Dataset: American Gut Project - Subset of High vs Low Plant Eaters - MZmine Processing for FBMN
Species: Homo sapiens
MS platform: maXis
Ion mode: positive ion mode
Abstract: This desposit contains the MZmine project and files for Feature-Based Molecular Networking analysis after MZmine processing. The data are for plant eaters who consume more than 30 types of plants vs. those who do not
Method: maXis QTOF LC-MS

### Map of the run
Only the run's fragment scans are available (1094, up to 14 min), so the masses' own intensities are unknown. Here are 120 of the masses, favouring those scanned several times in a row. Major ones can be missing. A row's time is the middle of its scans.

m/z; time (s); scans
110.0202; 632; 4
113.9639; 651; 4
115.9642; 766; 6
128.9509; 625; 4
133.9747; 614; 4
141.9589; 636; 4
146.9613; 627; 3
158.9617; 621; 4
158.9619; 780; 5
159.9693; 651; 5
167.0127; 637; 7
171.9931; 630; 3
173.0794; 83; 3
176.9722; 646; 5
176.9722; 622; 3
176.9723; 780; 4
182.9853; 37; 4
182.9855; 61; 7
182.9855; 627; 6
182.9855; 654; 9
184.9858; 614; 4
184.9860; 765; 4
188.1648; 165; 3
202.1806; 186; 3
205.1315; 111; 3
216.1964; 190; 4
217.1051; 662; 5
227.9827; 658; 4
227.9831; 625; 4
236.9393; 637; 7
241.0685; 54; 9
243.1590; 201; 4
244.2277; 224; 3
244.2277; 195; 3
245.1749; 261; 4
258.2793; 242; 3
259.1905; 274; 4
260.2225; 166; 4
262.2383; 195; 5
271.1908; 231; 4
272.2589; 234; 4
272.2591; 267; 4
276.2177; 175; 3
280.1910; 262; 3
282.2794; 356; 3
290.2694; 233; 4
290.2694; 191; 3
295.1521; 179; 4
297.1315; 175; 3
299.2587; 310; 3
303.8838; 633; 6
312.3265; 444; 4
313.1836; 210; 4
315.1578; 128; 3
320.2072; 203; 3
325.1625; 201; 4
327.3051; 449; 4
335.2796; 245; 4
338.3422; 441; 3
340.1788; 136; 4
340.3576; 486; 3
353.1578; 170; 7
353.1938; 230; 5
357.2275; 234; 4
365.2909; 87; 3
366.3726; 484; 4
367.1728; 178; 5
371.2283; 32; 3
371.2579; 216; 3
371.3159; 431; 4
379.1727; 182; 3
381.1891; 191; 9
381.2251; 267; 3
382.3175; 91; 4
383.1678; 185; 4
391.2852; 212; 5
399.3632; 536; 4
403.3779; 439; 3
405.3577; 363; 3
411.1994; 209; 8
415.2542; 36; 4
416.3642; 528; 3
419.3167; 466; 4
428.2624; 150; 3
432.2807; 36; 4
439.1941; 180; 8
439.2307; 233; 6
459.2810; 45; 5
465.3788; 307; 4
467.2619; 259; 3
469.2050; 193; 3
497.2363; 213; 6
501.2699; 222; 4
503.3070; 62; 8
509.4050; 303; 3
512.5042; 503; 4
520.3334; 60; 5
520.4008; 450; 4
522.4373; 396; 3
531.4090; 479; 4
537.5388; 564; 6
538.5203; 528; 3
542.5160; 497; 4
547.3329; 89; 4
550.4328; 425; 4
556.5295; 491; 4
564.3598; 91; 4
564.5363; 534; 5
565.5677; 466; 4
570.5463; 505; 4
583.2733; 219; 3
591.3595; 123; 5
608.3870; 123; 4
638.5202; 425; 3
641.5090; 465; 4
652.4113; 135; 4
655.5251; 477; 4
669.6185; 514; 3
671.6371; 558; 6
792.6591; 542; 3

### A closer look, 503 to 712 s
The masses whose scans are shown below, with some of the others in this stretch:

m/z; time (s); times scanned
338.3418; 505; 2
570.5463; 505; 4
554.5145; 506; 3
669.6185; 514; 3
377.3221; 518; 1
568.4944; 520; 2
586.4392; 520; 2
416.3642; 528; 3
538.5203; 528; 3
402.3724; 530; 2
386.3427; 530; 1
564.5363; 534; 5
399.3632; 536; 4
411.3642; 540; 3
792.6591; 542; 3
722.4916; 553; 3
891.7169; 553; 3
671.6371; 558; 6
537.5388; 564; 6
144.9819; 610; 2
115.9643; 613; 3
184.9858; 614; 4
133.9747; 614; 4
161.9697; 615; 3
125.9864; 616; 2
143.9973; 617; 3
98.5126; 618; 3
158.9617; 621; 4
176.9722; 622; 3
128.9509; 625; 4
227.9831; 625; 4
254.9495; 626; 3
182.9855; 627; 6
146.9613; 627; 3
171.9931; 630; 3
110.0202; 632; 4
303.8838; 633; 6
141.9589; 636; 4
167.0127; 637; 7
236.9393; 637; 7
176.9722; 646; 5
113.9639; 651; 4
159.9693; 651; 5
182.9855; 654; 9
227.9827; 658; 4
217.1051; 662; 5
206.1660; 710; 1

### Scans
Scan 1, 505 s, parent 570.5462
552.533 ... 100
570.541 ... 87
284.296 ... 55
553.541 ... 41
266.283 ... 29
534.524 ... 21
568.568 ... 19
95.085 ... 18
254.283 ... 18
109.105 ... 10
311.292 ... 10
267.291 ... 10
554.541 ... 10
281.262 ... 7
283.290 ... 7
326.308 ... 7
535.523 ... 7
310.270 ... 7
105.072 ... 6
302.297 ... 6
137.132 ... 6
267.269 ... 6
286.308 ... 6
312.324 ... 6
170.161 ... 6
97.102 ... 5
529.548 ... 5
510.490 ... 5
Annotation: Mass differences fit 2 H2O to 534.524. Candidate ion formulas, none certain: C35H72NO4+, score 0.95. Top candidate: [M+H]+ of C35H71NO4. If C35H72NO4+: assigned product ions: 552.533 C35H70NO3+, 534.524 C35H68NO2+, 510.490 C32H64NO3+, 284.296 C18H38NO+, 267.269 C18H35O+, 266.283 C18H36N+, 254.283 C17H36N+, 137.132 C10H17+, 97.102 C7H13+, 95.085 C7H11+.

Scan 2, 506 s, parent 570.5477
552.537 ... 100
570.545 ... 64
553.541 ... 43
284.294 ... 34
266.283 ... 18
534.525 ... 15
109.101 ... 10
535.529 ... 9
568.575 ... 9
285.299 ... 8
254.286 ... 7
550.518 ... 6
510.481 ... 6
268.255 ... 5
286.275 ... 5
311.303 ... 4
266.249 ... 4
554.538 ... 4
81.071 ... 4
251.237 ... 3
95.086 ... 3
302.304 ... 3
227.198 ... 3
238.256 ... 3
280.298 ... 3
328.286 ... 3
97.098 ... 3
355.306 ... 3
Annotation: A weak lead: Cer 35:0;O3, C35H71NO4, [M+H]+. (p = 0.50).
Peak assignments: 109.101 = C8H13+; 266.283 = C18H36N+; 284.294 = C18H38NO+; 286.275 = C17H36NO2+; 534.525 = C35H68NO2+; 552.537 = C35H70NO3+; 570.545 = precursor

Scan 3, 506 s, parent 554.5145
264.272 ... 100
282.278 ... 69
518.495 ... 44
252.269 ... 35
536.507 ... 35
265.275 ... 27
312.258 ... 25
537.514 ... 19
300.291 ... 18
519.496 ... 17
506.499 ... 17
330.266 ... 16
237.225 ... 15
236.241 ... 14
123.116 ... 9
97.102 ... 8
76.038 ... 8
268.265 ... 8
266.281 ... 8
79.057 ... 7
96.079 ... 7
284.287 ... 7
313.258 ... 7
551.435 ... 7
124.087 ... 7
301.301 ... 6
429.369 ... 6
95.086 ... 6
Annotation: The ion is C34H68NO4+.

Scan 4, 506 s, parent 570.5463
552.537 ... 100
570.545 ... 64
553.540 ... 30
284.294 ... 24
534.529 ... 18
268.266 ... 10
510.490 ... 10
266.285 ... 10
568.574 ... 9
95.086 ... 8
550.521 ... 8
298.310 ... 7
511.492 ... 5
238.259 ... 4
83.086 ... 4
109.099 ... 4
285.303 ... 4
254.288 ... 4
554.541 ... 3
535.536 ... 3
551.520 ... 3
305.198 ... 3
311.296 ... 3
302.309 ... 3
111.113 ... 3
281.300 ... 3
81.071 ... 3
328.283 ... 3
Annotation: A weak lead: Cer 35:0;O3, C35H71NO4, [M+H]+. (p = 0.50).
Peak assignments: 95.086 = C7H11+; 266.285 = C18H36N+; 284.294 = C18H38NO+; 298.310 = C19H40NO+; 510.490 = C32H64NO3+; 552.537 = C35H70NO3+; 570.545 = precursor

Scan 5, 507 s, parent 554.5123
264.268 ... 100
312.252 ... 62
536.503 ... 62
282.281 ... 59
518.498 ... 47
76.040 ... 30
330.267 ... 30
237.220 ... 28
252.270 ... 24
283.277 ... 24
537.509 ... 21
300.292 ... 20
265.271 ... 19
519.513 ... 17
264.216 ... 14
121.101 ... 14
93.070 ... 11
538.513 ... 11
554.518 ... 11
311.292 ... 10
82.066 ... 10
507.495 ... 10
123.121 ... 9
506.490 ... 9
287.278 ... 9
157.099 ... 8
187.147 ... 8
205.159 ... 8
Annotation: Likely the lipid Cer 34:1;O3 (C34H67NO4, [M+H]+). (p = 0.75).
Peak assignments: 76.040 = C2H6NO2+; 82.066 = C5H8N+; 93.070 = C7H9+; 121.101 = C9H13+; 187.147 = C14H19+; 205.159 = C14H21O+; 252.270 = C17H34N+; 264.216 = C13H30NO4+; 264.268 = C18H34N+; 312.252 = C18H34NO3+; 536.503 = C34H66NO3+; 554.518 = precursor

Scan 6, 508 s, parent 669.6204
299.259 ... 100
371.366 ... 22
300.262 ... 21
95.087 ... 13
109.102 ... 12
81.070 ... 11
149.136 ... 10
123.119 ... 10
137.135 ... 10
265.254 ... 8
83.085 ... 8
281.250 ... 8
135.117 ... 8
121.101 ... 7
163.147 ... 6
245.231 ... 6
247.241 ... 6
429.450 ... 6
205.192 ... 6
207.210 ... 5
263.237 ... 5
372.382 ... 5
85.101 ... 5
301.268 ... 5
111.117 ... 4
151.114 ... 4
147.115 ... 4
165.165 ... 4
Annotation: Fragments with one fitting formula: 163.147 C12H19+, 135.117 C10H15+, 121.101 C9H13+, 109.102 C8H13+, 85.101 C6H13+, 83.085 C6H11+, 81.070 C6H9+. Candidate ion formulas, none certain: C45H81O3+, score 0.35.

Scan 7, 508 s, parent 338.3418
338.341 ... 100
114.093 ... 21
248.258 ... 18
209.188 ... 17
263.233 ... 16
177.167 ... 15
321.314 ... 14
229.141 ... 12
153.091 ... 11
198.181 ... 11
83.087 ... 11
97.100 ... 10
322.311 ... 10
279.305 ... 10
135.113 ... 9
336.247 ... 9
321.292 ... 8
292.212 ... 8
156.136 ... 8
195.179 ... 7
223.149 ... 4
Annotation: The ion is C22H44NO+. This scan alone may not settle the call.

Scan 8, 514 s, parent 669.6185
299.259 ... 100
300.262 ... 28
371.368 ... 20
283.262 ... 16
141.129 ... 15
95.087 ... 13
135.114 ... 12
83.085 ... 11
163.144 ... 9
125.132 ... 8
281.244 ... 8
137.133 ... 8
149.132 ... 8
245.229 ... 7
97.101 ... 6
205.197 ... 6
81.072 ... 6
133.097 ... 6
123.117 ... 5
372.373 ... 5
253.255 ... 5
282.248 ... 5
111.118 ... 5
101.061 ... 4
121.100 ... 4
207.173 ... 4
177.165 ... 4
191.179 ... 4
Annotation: Candidate ion formulas, none certain: C45H81O3+, score 0.66. Top candidate: [M+H]+ of C45H80O3. If C45H81O3+: assigned product ions: 371.368 C27H47+, 299.259 C18H35O3+, 283.262 C18H35O2+, 191.179 C14H23+, 137.133 C10H17+, 125.132 C9H17+, 123.117 C9H15+, 97.101 C7H13+, 83.085 C6H11+.

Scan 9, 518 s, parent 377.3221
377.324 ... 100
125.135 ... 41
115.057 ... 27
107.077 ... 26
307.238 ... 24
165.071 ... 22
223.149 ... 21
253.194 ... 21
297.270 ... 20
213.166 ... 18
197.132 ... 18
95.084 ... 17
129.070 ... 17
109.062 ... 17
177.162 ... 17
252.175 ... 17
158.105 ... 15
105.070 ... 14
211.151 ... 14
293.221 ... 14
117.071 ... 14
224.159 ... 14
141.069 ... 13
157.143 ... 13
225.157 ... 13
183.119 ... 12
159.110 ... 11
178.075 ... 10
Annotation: Fragments with one fitting formula: 141.069 C11H9+, 129.070 C10H9+, 105.070 C8H9+.

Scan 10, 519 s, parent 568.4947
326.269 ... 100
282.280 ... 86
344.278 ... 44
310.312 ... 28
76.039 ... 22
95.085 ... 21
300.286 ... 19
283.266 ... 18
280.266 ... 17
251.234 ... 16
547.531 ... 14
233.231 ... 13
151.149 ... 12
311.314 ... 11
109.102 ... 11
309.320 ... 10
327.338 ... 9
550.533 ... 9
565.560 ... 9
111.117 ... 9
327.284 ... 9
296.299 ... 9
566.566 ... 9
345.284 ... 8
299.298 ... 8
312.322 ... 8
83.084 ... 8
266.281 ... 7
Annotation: Ion formula probably C34H66NO5+. (p = 0.84).
Candidates for C34H65NO5 [M+H]+, with the chance of each: CC(C)CCCCCCCCCCCC(=O)OC(CCCCCCCCCCCC(C)C)CC(=O)NCC(=O)O 0.14; 2-(8-octadecanoyloxytetradecanoylamino)acetic acid, CCCCCCCCCCCCCCCCCC(=O)OC(CCCCCC)CCCCCCC(=O)NCC(=O)O 0.03; none of these 0.83
Peak assignments: 76.039 = C2H6NO2+; 95.085 = C7H11+; 111.117 = C8H15+; 151.149 = C11H19+; 282.280 = C18H36NO+; 310.312 = C20H40NO+; 326.269 = C19H36NO3+

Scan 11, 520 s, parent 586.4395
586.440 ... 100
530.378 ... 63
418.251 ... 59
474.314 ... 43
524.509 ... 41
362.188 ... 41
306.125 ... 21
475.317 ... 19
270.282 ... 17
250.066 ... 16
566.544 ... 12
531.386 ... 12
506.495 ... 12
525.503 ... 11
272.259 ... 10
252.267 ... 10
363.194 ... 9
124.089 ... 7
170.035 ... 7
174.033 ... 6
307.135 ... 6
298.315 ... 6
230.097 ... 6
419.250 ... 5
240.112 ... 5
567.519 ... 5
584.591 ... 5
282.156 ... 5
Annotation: Likely formula C36H60NO3P ([M+H]+, ion C36H61NO3P+). (p = 0.71).
Peak assignments: 230.097 = C17H12N+; 252.267 = C17H34N+; 306.125 = C16H21NO3P+; 362.188 = C20H29NO3P+; 418.251 = C24H37NO3P+; 474.314 = C28H45NO3P+; 530.378 = C32H53NO3P+; 531.386 = C32H54NO3P+•; 586.440 = precursor

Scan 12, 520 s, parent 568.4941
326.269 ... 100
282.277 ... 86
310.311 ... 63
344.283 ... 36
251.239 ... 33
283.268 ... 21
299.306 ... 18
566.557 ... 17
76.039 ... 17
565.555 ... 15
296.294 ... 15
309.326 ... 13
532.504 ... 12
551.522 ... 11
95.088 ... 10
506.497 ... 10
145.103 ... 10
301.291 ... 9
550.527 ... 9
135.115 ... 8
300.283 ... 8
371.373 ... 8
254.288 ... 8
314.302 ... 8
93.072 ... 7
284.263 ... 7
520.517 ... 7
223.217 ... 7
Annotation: The ion is C34H66NO5+.

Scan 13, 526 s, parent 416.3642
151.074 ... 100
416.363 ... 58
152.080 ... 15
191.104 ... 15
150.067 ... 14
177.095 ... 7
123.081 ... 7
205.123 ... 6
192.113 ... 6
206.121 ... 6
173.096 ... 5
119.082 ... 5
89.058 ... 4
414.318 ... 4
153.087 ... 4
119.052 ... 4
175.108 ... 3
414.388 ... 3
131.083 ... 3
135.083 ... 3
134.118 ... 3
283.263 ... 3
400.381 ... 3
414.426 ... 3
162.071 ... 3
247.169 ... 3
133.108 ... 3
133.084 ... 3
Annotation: Fragments with one fitting formula: 123.081 C8H11O+. Candidate ion formulas, none certain: C26H46N3O+, score 0.10.

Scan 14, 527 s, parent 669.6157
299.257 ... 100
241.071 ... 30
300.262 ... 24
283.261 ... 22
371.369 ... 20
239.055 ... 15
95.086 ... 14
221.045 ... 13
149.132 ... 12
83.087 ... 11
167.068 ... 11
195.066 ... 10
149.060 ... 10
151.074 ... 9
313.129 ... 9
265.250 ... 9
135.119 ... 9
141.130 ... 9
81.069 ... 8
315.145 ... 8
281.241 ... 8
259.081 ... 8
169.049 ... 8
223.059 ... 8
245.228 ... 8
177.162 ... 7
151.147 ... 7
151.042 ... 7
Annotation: Fragments with one fitting formula: 149.132 C11H17+, 95.086 C7H11+.

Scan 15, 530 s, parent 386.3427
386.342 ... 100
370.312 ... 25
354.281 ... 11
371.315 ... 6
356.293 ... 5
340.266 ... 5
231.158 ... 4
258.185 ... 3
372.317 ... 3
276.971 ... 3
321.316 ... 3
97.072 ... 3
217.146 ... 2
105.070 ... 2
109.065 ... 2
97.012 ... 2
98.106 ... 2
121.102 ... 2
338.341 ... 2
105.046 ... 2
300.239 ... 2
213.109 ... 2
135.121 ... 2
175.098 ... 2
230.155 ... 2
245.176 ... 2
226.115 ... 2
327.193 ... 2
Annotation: Fragments with one fitting formula: 109.065 C7H9O+, 105.070 C8H9+.

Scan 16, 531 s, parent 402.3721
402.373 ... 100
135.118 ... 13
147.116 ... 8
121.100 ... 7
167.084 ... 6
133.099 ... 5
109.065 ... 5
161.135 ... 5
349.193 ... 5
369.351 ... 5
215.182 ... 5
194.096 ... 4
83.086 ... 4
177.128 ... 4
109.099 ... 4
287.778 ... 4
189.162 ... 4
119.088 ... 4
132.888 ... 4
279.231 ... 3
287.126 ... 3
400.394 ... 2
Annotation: Ion formula probably C27H48NO+.

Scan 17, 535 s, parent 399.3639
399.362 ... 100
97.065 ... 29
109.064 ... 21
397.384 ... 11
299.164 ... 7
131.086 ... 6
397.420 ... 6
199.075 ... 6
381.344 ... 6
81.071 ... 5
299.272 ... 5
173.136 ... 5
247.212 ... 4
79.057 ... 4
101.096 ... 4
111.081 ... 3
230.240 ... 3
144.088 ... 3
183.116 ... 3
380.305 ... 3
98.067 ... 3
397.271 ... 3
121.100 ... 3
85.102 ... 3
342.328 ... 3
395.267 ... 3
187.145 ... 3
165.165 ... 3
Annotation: Likely formula C28H46O ([M+H]+, ion C28H47O+). This scan alone may not settle the call. (p = 0.77).
Candidates for C28H46O [M+H]+, with the chance of each: CCC(C)CCCC(C)C1CCC2C3CCC4=CC(=O)CCC4(C)C3CCC12C 0.25; campest-4-en-3-one, CC(C)C(C)CCC(C)C1CCC2C3CCC4=CC(=O)CCC4(C)C3CCC12C 0.08; CC(C)CCCC(C)C1CCC2C3C(C)CC4=CC(=O)CCC4(C)C3CCC12C 0.08; CCC(CCCC(C)C)C1CCC2C3CCC4=CC(=O)CCC4(C)C3CCC12C 0.05; none of these 0.54
Peak assignments: 97.065 = C6H9O+; 101.096 = C6H13O+; 109.064 = C7H9O+; 111.081 = C7H11O+; 131.086 = C10H11+; 183.116 = C14H15+; 299.272 = C22H35+; 399.362 = precursor

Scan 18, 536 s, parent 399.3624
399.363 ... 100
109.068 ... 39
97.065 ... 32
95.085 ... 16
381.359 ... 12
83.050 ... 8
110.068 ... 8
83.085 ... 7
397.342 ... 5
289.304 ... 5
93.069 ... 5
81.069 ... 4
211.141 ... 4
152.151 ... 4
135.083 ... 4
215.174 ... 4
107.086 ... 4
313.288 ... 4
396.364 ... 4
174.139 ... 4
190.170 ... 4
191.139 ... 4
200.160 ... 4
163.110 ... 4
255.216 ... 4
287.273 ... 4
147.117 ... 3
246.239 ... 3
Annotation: The ion is C28H47O+.

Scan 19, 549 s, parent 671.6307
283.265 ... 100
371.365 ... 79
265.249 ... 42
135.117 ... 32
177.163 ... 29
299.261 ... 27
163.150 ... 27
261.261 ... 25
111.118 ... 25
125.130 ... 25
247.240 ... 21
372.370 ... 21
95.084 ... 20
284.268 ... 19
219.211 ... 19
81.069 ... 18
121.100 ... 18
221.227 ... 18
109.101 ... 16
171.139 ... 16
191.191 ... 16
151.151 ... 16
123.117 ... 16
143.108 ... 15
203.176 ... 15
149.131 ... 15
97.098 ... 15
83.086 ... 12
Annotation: Fragments with one fitting formula: 171.139 C10H19O2+, 135.117 C10H15+, 123.117 C9H15+, 109.101 C8H13+, 83.086 C6H11+, 81.069 C6H9+.

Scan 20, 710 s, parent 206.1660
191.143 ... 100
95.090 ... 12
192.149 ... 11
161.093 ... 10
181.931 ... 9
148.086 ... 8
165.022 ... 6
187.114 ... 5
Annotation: Candidate ion formulas, none certain: C12H20N3+, score 0.08.

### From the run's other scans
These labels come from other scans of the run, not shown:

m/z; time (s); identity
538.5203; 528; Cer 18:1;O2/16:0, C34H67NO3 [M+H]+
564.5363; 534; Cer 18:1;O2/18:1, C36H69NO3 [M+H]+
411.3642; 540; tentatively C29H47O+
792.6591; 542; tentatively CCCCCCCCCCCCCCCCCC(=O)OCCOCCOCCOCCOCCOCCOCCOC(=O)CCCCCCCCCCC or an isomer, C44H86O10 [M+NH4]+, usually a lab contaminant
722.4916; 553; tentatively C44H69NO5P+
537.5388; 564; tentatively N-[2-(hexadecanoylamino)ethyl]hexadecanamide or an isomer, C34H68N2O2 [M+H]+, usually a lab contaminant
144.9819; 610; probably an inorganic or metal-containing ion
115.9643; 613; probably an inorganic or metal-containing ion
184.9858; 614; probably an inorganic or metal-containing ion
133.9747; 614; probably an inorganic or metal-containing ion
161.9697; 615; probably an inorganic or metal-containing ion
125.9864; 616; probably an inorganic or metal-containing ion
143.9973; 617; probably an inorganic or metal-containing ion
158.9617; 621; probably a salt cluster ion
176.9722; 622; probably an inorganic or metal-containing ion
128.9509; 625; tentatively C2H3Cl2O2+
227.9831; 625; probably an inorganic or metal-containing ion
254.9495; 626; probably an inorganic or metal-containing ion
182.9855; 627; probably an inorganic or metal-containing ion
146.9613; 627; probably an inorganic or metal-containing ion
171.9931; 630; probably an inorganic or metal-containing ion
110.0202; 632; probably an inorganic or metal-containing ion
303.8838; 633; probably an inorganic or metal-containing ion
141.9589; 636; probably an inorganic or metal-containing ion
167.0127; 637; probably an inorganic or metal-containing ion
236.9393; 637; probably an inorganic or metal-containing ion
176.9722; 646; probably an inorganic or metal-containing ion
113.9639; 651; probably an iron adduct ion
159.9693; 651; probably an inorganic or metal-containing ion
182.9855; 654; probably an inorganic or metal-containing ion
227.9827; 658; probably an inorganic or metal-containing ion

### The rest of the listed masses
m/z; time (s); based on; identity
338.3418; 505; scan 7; probably C22H44NO+
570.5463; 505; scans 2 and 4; tentatively Cer 35:0;O3, C35H71NO4 [M+H]+
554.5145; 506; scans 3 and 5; likely Cer 34:1;O3, C34H67NO4 [M+H]+
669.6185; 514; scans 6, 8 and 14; not assigned
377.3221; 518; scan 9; not assigned
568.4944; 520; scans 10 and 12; tentatively C34H66NO5+
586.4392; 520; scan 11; probably C36H60NO3P [M+H]+
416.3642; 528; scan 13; not assigned
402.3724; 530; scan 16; tentatively C27H48NO+
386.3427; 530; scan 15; not assigned
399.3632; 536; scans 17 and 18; probably C28H46O [M+H]+
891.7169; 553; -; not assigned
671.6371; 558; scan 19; not assigned
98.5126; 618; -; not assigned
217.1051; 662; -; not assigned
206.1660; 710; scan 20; not assigned